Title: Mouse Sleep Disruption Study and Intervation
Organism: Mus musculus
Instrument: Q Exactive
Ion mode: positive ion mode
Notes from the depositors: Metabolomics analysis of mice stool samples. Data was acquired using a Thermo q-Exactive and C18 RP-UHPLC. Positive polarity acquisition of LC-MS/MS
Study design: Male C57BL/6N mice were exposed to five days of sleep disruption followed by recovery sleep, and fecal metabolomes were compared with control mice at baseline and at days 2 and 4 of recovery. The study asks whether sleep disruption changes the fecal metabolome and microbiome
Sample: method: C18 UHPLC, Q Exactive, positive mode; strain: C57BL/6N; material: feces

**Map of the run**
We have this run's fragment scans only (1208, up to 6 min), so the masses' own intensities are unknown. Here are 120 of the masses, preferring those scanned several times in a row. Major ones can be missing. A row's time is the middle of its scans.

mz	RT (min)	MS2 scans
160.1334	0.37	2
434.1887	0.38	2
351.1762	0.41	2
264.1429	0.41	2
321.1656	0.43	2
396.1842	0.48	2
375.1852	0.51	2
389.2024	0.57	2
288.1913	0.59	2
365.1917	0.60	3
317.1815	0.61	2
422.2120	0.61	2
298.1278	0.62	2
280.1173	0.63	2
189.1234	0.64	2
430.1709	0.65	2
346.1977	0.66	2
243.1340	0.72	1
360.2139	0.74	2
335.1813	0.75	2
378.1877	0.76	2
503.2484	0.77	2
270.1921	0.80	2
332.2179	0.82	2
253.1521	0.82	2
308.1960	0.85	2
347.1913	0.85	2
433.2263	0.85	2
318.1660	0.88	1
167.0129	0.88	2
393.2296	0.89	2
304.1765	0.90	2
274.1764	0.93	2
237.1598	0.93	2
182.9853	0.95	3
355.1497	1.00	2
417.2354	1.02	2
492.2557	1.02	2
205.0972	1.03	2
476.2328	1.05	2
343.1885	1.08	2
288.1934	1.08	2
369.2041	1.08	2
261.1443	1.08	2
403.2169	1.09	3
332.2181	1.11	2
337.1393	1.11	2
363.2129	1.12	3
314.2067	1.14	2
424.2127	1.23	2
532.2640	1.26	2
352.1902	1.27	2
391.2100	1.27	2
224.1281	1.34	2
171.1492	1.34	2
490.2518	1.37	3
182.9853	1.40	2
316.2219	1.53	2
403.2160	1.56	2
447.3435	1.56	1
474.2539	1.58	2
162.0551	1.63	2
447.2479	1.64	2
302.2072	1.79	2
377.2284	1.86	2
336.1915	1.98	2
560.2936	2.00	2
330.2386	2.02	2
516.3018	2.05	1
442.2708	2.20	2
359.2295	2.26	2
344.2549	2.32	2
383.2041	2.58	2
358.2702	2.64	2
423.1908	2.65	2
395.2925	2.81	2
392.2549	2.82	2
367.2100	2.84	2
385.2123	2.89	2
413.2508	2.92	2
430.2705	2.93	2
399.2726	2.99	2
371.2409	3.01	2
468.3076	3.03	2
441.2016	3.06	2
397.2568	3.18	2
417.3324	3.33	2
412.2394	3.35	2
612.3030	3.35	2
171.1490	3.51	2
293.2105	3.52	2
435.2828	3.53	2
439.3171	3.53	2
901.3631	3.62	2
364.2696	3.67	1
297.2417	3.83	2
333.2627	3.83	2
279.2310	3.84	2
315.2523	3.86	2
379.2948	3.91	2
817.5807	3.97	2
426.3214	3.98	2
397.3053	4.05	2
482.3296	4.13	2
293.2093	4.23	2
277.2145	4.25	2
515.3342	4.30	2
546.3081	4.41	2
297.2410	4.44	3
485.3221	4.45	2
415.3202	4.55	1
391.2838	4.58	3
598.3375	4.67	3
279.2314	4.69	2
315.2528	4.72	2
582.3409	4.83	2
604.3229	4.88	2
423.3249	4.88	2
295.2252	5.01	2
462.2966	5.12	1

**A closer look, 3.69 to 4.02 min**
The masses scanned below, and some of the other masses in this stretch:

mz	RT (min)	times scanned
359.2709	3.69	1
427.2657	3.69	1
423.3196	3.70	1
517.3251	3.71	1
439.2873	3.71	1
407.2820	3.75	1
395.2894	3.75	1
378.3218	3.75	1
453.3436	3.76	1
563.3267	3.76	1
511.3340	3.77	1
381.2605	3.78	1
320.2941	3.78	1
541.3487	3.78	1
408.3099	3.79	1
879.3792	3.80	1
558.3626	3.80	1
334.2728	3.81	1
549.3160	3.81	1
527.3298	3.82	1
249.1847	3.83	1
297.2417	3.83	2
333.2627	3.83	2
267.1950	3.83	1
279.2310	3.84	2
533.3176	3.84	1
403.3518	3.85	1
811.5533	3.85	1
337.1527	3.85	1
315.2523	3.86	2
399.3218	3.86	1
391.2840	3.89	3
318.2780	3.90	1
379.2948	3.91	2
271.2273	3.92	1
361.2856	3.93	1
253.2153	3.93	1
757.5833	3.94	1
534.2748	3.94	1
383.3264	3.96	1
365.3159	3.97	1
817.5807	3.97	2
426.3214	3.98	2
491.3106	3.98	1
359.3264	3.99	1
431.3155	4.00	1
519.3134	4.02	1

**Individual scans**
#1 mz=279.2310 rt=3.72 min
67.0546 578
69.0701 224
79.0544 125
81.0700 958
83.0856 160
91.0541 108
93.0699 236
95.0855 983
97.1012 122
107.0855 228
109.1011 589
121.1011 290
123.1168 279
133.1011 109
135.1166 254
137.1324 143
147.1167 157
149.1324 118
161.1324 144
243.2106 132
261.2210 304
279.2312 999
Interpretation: Composition C18H31O2+; not identified further. (p = 1.00). Likely class: Fatty Acyls.
Peaks: 279.2312 C18H31O2+ (precursor); 261.2210 C18H29O+; 243.2106 C18H27+; 161.1324 C12H17+; 149.1324 C11H17+; 147.1167 C11H15+; 137.1324 C10H17+; 135.1166 C10H15+; 133.1011 C10H13+; 123.1168 C9H15+; 121.1011 C9H13+; 109.1011 C8H13+; 107.0855 C8H11+; 97.1012 C7H13+; 95.0855 C7H11+; 93.0699 C7H9+; 91.0541 C7H7+; 83.0856 C6H11+; 81.0700 C6H9+; 79.0544 C6H7+; 69.0701 C5H9+; 67.0546 C5H7+

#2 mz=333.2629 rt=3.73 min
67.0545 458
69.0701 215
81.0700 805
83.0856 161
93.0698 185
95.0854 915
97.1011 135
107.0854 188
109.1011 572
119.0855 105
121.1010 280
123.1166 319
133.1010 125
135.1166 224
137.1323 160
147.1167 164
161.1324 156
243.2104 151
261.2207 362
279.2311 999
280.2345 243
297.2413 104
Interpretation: Ion C18H37O5+, likely [M+H]+ of C18H36O5; structure open. (p = 0.97). Likely class: Fatty Acyls.
Peaks: 297.2413 C18H33O3+; 279.2311 C18H31O2+; 261.2207 C18H29O+; 243.2104 C18H27+; 161.1324 C12H17+; 147.1167 C11H15+; 137.1323 C10H17+; 135.1166 C10H15+; 133.1010 C10H13+; 123.1166 C9H15+; 121.1010 C9H13+; 119.0855 C9H11+; 109.1011 C8H13+; 107.0854 C8H11+; 97.1011 C7H13+; 95.0854 C7H11+; 93.0698 C7H9+; 83.0856 C6H11+; 81.0700 C6H9+; 69.0701 C5H9+; 67.0545 C5H7+
Ranked candidates for C18H36O5 [M+H]+: 0.05 CCCCCC(O)C(O)CC(O)CCCCCCCCC(=O)O (in silico); 0.04 9,10,13-trihydroxystearic acid, CCCCCC(O)CCC(O)C(O)CCCCCCCC(=O)O; 0.03 9,12,13-trihydroxyoctadecanoic acid, CCCCCC(O)C(O)CCC(O)CCCCCCCC(=O)O (in silico); 0.88 none of these

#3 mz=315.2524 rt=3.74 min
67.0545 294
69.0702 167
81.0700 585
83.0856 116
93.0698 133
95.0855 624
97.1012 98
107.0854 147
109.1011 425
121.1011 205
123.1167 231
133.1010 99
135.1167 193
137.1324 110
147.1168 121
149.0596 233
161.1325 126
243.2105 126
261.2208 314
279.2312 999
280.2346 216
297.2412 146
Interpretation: Comes out with scan 2, and the two masses fit one molecule, C18H36O5, as [M+H]+ there and [M+H-H2O]+ here. The ion is then C18H35O4+.
Peaks: 297.2412 C18H33O3+; 279.2312 C18H31O2+; 261.2208 C18H29O+; 243.2105 C18H27+; 161.1325 C12H17+; 147.1168 C11H15+; 137.1324 C10H17+; 135.1167 C10H15+; 133.1010 C10H13+; 123.1167 C9H15+; 121.1011 C9H13+; 109.1011 C8H13+; 107.0854 C8H11+; 97.1012 C7H13+; 95.0855 C7H11+; 93.0698 C7H9+; 83.0856 C6H11+; 81.0700 C6H9+; 69.0702 C5H9+; 67.0545 C5H7+
Ranked candidates for C18H34O4 [M+H]+: 0.10 18-hydroxy-(9,10)-epoxy-octadecanoate, O=C(O)CCCCCCCC1OC1CCCCCCCCO; 0.90 none of these

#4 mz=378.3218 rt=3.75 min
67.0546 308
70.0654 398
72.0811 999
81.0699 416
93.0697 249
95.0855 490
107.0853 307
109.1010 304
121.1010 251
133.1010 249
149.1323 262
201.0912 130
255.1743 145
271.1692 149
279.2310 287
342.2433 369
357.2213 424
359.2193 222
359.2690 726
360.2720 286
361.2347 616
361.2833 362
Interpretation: Ion formula probably C20H44NO5+. This scan alone may not settle the call. (p = 0.75).
Peaks: 279.2310 C18H31O2+; 149.1323 C11H17+; 133.1010 C10H13+; 121.1010 C9H13+; 109.1010 C8H13+; 107.0853 C8H11+; 95.0855 C7H11+; 93.0697 C7H9+; 81.0699 C6H9+; 67.0546 C5H7+

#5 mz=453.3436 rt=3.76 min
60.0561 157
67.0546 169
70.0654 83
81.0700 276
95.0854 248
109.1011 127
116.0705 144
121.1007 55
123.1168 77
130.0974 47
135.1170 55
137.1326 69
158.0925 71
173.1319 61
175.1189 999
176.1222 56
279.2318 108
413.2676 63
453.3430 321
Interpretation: Fragments with one fitting formula: 137.1326 C10H17+, 135.1170 C10H15+, 123.1168 C9H15+, 116.0705 C5H10NO2+, 109.1011 C8H13+, 95.0854 C7H11+, 81.0700 C6H9+, 70.0654 C4H8N+, 67.0546 C5H7+. Ranked ion formulas (unconfirmed): C24H45N4O4+, score 0.11. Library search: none.

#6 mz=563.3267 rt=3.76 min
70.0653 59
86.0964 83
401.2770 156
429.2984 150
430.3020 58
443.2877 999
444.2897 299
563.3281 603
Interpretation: Losses from the precursor: C6H10O5 to 401.2770. Fragments with one fitting formula: 86.0964 C5H12N+, 70.0653 C4H8N+. No formula scored well. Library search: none.

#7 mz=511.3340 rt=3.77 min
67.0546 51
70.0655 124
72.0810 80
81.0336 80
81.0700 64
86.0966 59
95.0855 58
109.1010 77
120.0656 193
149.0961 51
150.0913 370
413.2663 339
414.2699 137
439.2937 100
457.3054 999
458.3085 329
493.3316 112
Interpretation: Ion C27H47N2O7+, likely [M+H]+ of C27H46N2O7; structure open. (p = 0.81).
Peaks: 457.3054 C27H41N2O4+; 439.2937 C27H39N2O3+; 150.0913 C9H12NO+; 149.0961 C10H13O+; 109.1010 C8H13+; 95.0855 C7H11+; 86.0966 C5H12N+; 81.0700 C6H9+; 81.0336 C5H5O+; 72.0810 C4H10N+; 70.0655 C4H8N+; 67.0546 C5H7+

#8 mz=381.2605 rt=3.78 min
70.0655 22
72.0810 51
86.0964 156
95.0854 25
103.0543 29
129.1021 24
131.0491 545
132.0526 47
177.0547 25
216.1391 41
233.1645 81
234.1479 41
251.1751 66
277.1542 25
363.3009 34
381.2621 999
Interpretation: Fragments with one fitting formula: 103.0543 C8H7+, 86.0964 C5H12N+, 72.0810 C4H10N+. Commonly read as 86.0964 (leucine or isoleucine immonium), though other structures fit. No formula scored well. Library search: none.

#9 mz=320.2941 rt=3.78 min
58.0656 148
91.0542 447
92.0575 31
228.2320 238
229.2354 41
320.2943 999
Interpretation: Ion C21H38NO+, likely [M]+ of C21H38NO; structure open. (p = 0.95). Likely class: Benzene and substituted derivatives.
Peaks: 320.2943 C21H38NO+ (precursor); 228.2320 C14H30NO+; 91.0542 C7H7+; 58.0656 C3H8N+
Ranked candidates for C21H38NO [M]+: 0.48 benzyl-(12-hydroxydodecyl)-dimethylazanium, C[N+](C)(CCCCCCCCCCCCO)Cc1ccccc1; 0.12 benzyl-(2-hydroxydodecyl)-dimethylazanium, CCCCCCCCCCC(O)C[N+](C)(C)Cc1ccccc1; 0.10 benzyl-(11-hydroxydodecyl)-dimethylazanium, CC(O)CCCCCCCCCC[N+](C)(C)Cc1ccccc1; 0.30 none of these

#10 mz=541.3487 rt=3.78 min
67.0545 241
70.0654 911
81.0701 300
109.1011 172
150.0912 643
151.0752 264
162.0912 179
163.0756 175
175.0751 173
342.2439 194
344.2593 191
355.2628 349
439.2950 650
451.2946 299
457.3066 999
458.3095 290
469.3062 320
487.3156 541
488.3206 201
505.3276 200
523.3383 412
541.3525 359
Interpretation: Losses from the precursor: H2O to 523.3383, 2 H2O to 505.3276, 3 H2O to 487.3156. Ranked ion formulas (unconfirmed): C28H49N2O8+, score 0.87. If right, neutral C28H48N2O8, [M+H]+. Assuming C28H49N2O8+: assigned ions: 523.3383 C28H47N2O7+, 505.3276 C28H45N2O6+, 487.3156 C28H43N2O5+, 469.3062 C28H41N2O4+, 457.3066 C27H41N2O4+, 451.2946 C28H39N2O3+, 439.2950 C27H39N2O3+, 344.2593 C22H34NO2+, 175.0751 C11H11O2+, 163.0756 C10H11O2+, 162.0912 C10H12NO+, 151.0752 C9H11O2+, 150.0912 C9H12NO+, 109.1011 C8H13+, 81.0701 C6H9+, 70.0654 C4H8N+, 67.0545 C5H7+. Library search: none.

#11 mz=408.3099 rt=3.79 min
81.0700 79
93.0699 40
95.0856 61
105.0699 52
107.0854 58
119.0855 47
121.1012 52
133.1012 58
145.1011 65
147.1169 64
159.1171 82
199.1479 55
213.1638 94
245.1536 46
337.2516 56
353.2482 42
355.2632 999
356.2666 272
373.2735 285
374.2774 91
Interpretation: [M+NH4]+ of C24H38O4; a weak lead is 7alpha-hydroxy-3-oxo-5beta-cholan-24-oate, CC(CCC(=O)O)C1CCC2C3C(O)CC4CC(=O)CCC4(C)C3CCC12C or something close to it. (p = 0.68). Likely class: Steroids and steroid derivatives.
Peaks: 373.2735 C24H37O3+; 355.2632 C24H35O2+; 337.2516 C24H33O+; 213.1638 C16H21+; 199.1479 C15H19+; 159.1171 C12H15+; 147.1169 C11H15+; 145.1011 C11H13+; 133.1012 C10H13+; 121.1012 C9H13+; 119.0855 C9H11+; 107.0854 C8H11+; 105.0699 C8H9+; 95.0856 C7H11+; 93.0699 C7H9+; 81.0700 C6H9+

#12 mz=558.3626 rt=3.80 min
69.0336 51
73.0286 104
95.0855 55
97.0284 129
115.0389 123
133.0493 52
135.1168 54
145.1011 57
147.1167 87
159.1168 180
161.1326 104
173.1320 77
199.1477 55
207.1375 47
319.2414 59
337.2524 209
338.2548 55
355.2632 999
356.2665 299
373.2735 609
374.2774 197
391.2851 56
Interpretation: Ion C29H52NO9+, likely [M+NH4]+ of C29H48O9; structure open. Some main peaks are unassigned, so the spectrum may be mixed.

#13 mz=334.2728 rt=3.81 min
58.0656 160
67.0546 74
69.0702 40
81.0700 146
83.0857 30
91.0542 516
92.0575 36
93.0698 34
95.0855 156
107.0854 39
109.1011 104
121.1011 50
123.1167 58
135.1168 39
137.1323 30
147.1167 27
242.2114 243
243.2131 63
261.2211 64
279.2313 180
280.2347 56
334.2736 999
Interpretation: Ion C21H36NO2+, likely [M]+ of C21H36NO2; structure open. (p = 0.87).
Peaks: 334.2736 C21H36NO2+ (precursor); 279.2313 C18H31O2+; 261.2211 C18H29O+; 242.2114 C14H28NO2+; 147.1167 C11H15+; 137.1323 C10H17+; 135.1168 C10H15+; 123.1167 C9H15+; 121.1011 C9H13+; 109.1011 C8H13+; 107.0854 C8H11+; 95.0855 C7H11+; 93.0698 C7H9+; 91.0542 C7H7+; 83.0857 C6H11+; 81.0700 C6H9+; 69.0702 C5H9+; 67.0546 C5H7+; 58.0656 C3H8N+
Ranked candidates for C21H36NO2 [M]+: 0.22 C[N+](C)(CCCCCCCCCCCC(=O)O)Cc1ccccc1 (in silico); 0.78 none of these

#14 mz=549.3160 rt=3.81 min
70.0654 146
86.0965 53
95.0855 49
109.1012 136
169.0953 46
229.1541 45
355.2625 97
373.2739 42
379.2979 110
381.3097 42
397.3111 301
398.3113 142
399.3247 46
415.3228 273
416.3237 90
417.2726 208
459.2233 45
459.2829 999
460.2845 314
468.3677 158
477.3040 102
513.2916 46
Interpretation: Ion formula probably C27H46N2NaO8+. This ion alone may not settle the call. (p = 0.61).
Peaks: 417.2726 C22H38N2NaO4+; 169.0953 C6H14N2NaO2+; 109.1012 C8H13+; 95.0855 C7H11+; 86.0965 C5H12N+; 70.0654 C4H8N+

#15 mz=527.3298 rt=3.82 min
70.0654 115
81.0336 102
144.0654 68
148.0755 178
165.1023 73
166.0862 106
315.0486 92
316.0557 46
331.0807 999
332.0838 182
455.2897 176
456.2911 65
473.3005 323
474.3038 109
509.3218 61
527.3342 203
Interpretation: Ion formula probably C27H47N2O8+. This scan alone may not settle the call.

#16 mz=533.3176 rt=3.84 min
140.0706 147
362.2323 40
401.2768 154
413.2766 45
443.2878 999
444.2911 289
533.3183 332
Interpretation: Appears at about the same time as scan 7, and the two masses fit one molecule, C27H46N2O7, as [M+H]+ there and [M+Na]+ here. That would make the ion C27H46N2NaO7+.
Peaks: 533.3183 C27H46N2NaO7+ (precursor); 401.2768 C22H38N2NaO3+; 140.0706 C7H10NO2+

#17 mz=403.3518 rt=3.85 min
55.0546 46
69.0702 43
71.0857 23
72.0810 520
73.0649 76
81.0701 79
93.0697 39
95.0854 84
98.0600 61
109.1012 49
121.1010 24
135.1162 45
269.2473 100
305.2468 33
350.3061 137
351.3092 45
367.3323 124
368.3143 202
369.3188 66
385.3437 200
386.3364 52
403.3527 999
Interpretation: Ion C22H47N2O4+, likely [M+H]+ of C22H46N2O4; structure open. (p = 0.81). Likely class: Fatty Acyls.
Peaks: 403.3527 C22H47N2O4+ (precursor); 385.3437 C22H45N2O3+; 368.3143 C22H42NO3+; 367.3323 C22H43N2O2+; 350.3061 C22H40NO2+; 269.2473 C17H33O2+; 135.1162 C10H15+; 121.1010 C9H13+; 109.1012 C8H13+; 98.0600 C5H8NO+; 95.0854 C7H11+; 93.0697 C7H9+; 81.0701 C6H9+; 73.0649 C4H9O+; 72.0810 C4H10N+; 71.0857 C5H11+; 69.0702 C5H9+; 55.0546 C4H7+

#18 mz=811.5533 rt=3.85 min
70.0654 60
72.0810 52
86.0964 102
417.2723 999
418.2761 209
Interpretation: Fragments with one fitting formula: 86.0964 C5H12N+, 72.0810 C4H10N+, 70.0654 C4H8N+. No formula scored well. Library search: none.

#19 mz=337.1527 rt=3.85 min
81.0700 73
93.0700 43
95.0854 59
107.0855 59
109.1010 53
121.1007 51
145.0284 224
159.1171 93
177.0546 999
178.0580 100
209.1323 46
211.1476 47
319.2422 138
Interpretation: Tentatively COc1cc(C=CC(=O)NCCc2c[nH]c3ccccc23)ccc1O (C20H20N2O3, [M+H]+). (p = 0.57).
Peaks: 211.1476 C16H19+; 209.1323 C16H17+; 177.0546 C10H9O3+; 159.1171 C12H15+; 145.0284 C9H5O2+; 121.1007 C9H13+; 109.1010 C8H13+; 107.0855 C8H11+; 95.0854 C7H11+; 93.0700 C7H9+; 81.0700 C6H9+
Ranked candidates for C20H20N2O3 [M+H]+: 0.57 COc1cc(C=CC(=O)NCCc2c[nH]c3ccccc23)ccc1O; 0.43 none of these

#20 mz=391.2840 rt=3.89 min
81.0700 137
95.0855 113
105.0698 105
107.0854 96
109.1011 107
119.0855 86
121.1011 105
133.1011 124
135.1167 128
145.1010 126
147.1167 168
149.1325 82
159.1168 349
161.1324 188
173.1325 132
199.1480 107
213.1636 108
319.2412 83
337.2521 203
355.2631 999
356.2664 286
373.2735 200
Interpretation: Ion C24H39O4+, likely [M+H]+ of C24H38O4; structure open. (p = 0.81). Likely class: Steroids and steroid derivatives.
Peaks: 373.2735 C24H37O3+; 355.2631 C24H35O2+; 337.2521 C24H33O+; 319.2412 C24H31+; 213.1636 C16H21+; 199.1480 C15H19+; 173.1325 C13H17+; 161.1324 C12H17+; 159.1168 C12H15+; 149.1325 C11H17+; 147.1167 C11H15+; 145.1010 C11H13+; 135.1167 C10H15+; 133.1011 C10H13+; 121.1011 C9H13+; 119.0855 C9H11+; 109.1011 C8H13+; 107.0854 C8H11+; 105.0698 C8H9+; 95.0855 C7H11+; 81.0700 C6H9+
Ranked candidates for C24H38O4 [M+H]+: 0.06 3beta,6beta-Dihydroxychol-4-en-24-oic Acid, CC(CCC(=O)O)C1CCC2C3CC(O)C4=CC(O)CCC4(C)C3CCC12C; 0.06 3beta,7beta-Dihydroxychol-5-en-24-oic Acid, CC(CCC(=O)O)C1CCC2C3C(O)C=C4CC(O)CCC4(C)C3CCC12C; 0.88 none of these

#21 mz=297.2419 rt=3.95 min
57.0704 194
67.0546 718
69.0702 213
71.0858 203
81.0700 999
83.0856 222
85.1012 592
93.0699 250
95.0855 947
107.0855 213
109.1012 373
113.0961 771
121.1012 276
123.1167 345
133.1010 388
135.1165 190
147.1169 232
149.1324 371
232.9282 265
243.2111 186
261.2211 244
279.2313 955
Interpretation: This mass peaks at the same time as that of scan 2, and together they fit one molecule, C18H36O5, as [M+H]+ there and [M+H-2H2O]+ here. The ion is then C18H33O3+.
Peaks: 279.2313 C18H31O2+; 261.2211 C18H29O+; 243.2111 C18H27+; 149.1324 C11H17+; 147.1169 C11H15+; 135.1165 C10H15+; 133.1010 C10H13+; 123.1167 C9H15+; 121.1012 C9H13+; 113.0961 C7H13O+; 109.1012 C8H13+; 107.0855 C8H11+; 95.0855 C7H11+; 93.0699 C7H9+; 85.1012 C6H13+; 83.0856 C6H11+; 81.0700 C6H9+; 71.0858 C5H11+; 69.0702 C5H9+; 67.0546 C5H7+; 57.0704 C4H9+

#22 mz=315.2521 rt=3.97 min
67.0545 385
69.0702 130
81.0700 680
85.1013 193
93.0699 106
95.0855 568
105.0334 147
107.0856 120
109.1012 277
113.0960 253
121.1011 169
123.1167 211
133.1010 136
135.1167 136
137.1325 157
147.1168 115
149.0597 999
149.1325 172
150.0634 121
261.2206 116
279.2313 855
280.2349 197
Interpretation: This mass peaks at the same time as that of scan 2, and together they fit one molecule, C18H36O5, as [M+H]+ there and [M+H-H2O]+ here. The ion is then C18H35O4+.
Peaks: 279.2313 C18H31O2+; 261.2206 C18H29O+; 149.1325 C11H17+; 147.1168 C11H15+; 137.1325 C10H17+; 135.1167 C10H15+; 133.1010 C10H13+; 123.1167 C9H15+; 121.1011 C9H13+; 113.0960 C7H13O+; 109.1012 C8H13+; 107.0856 C8H11+; 105.0334 C7H5O+; 95.0855 C7H11+; 93.0699 C7H9+; 85.1013 C6H13+; 81.0700 C6H9+; 69.0702 C5H9+; 67.0545 C5H7+

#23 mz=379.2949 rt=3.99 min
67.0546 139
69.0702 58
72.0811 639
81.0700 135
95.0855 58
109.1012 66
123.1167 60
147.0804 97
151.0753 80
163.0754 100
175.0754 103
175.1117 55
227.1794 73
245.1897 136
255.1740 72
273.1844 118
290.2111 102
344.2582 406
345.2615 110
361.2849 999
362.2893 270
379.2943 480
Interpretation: Composition C22H39N2O3+; not identified further. (p = 1.00).
Peaks: 379.2943 C22H39N2O3+ (precursor); 361.2849 C22H37N2O2+; 344.2582 C22H34NO2+; 290.2111 C18H28NO2+; 245.1897 C17H25O+; 175.1117 C12H15O+; 175.0754 C11H11O2+; 163.0754 C10H11O2+; 151.0753 C9H11O2+; 147.0804 C10H11O+; 123.1167 C9H15+; 109.1012 C8H13+; 95.0855 C7H11+; 81.0700 C6H9+; 72.0811 C4H10N+; 69.0702 C5H9+; 67.0546 C5H7+

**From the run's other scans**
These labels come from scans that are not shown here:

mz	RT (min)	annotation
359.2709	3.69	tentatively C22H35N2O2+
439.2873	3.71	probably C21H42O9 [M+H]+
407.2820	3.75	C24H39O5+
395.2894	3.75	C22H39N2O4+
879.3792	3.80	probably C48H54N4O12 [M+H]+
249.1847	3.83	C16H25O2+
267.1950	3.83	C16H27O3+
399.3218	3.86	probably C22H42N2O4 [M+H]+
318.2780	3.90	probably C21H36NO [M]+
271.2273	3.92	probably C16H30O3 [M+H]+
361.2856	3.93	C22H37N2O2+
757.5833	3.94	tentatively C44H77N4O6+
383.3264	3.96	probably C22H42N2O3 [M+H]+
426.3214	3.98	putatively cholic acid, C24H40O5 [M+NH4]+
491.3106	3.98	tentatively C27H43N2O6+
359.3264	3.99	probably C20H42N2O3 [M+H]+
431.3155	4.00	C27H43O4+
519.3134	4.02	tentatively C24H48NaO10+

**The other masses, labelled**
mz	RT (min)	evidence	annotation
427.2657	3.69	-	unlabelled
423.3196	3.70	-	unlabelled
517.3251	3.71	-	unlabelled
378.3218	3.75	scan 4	tentatively C20H44NO5+
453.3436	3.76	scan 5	unlabelled
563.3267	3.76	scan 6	unlabelled
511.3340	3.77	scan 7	probably C27H46N2O7 [M+H]+
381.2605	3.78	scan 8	unlabelled
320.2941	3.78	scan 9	probably C21H38NO [M]+
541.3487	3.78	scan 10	unlabelled
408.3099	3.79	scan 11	tentatively 7alpha-hydroxy-3-oxo-5beta-cholan-24-oate or an isomer, C24H38O4 [M+NH4]+
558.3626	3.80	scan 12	probably C29H48O9 [M+NH4]+ (the spectrum may be mixed)
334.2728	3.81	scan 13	probably C21H36NO2 [M]+
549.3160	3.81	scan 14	tentatively C27H46N2NaO8+
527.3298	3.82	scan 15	tentatively C27H47N2O8+
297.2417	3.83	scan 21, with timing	probably [M+H-2H2O]+ of the molecule that gives 333.2627 (C18H36O5)
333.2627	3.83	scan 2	probably C18H36O5 [M+H]+
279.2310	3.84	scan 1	C18H31O2+
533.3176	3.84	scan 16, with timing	probably [M+Na]+ of the molecule that gives 511.3340 (C27H46N2O7)
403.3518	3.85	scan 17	probably C22H46N2O4 [M+H]+
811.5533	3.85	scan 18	unlabelled
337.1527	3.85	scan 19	tentatively COc1cc(C=CC(=O)NCCc2c[nH]c3ccccc23)ccc1O, C20H20N2O3 [M+H]+
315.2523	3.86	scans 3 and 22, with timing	probably [M+H-H2O]+ of the molecule that gives 333.2627 (C18H36O5)
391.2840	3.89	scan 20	probably C24H38O4 [M+H]+
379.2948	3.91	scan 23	C22H39N2O3+
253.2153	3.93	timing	probably [M+H-H2O]+ of the molecule that gives 271.2273 (C16H30O3)
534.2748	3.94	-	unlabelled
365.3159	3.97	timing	probably [M+H-H2O]+ of the molecule that gives 383.3264 (C22H42N2O3)
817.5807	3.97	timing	probably [2M+H]+ of the molecule that gives 426.3214 (putatively cholic acid)

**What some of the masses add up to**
- At 3.77 min, 2 masses probably come from one molecule, C27H46N2O7: 511.3340 [M+H]+ and 533.3176 [M+Na]+.
- At 3.83 min, 3 masses probably come from one molecule, C18H36O5: 333.2627 [M+H]+, 315.2523 [M+H-H2O]+ and 297.2417 [M+H-2H2O]+.
- At 3.92 min, 2 masses probably come from one molecule, C16H30O3: 271.2273 [M+H]+ and 253.2153 [M+H-H2O]+.
- At 3.96 min, 2 masses probably come from one molecule, C22H42N2O3: 383.3264 [M+H]+ and 365.3159 [M+H-H2O]+.
- At 3.98 min, 2 masses probably come from one molecule, putatively cholic acid (C24H40O5): 426.3214 [M+NH4]+ and 817.5807 [2M+H]+.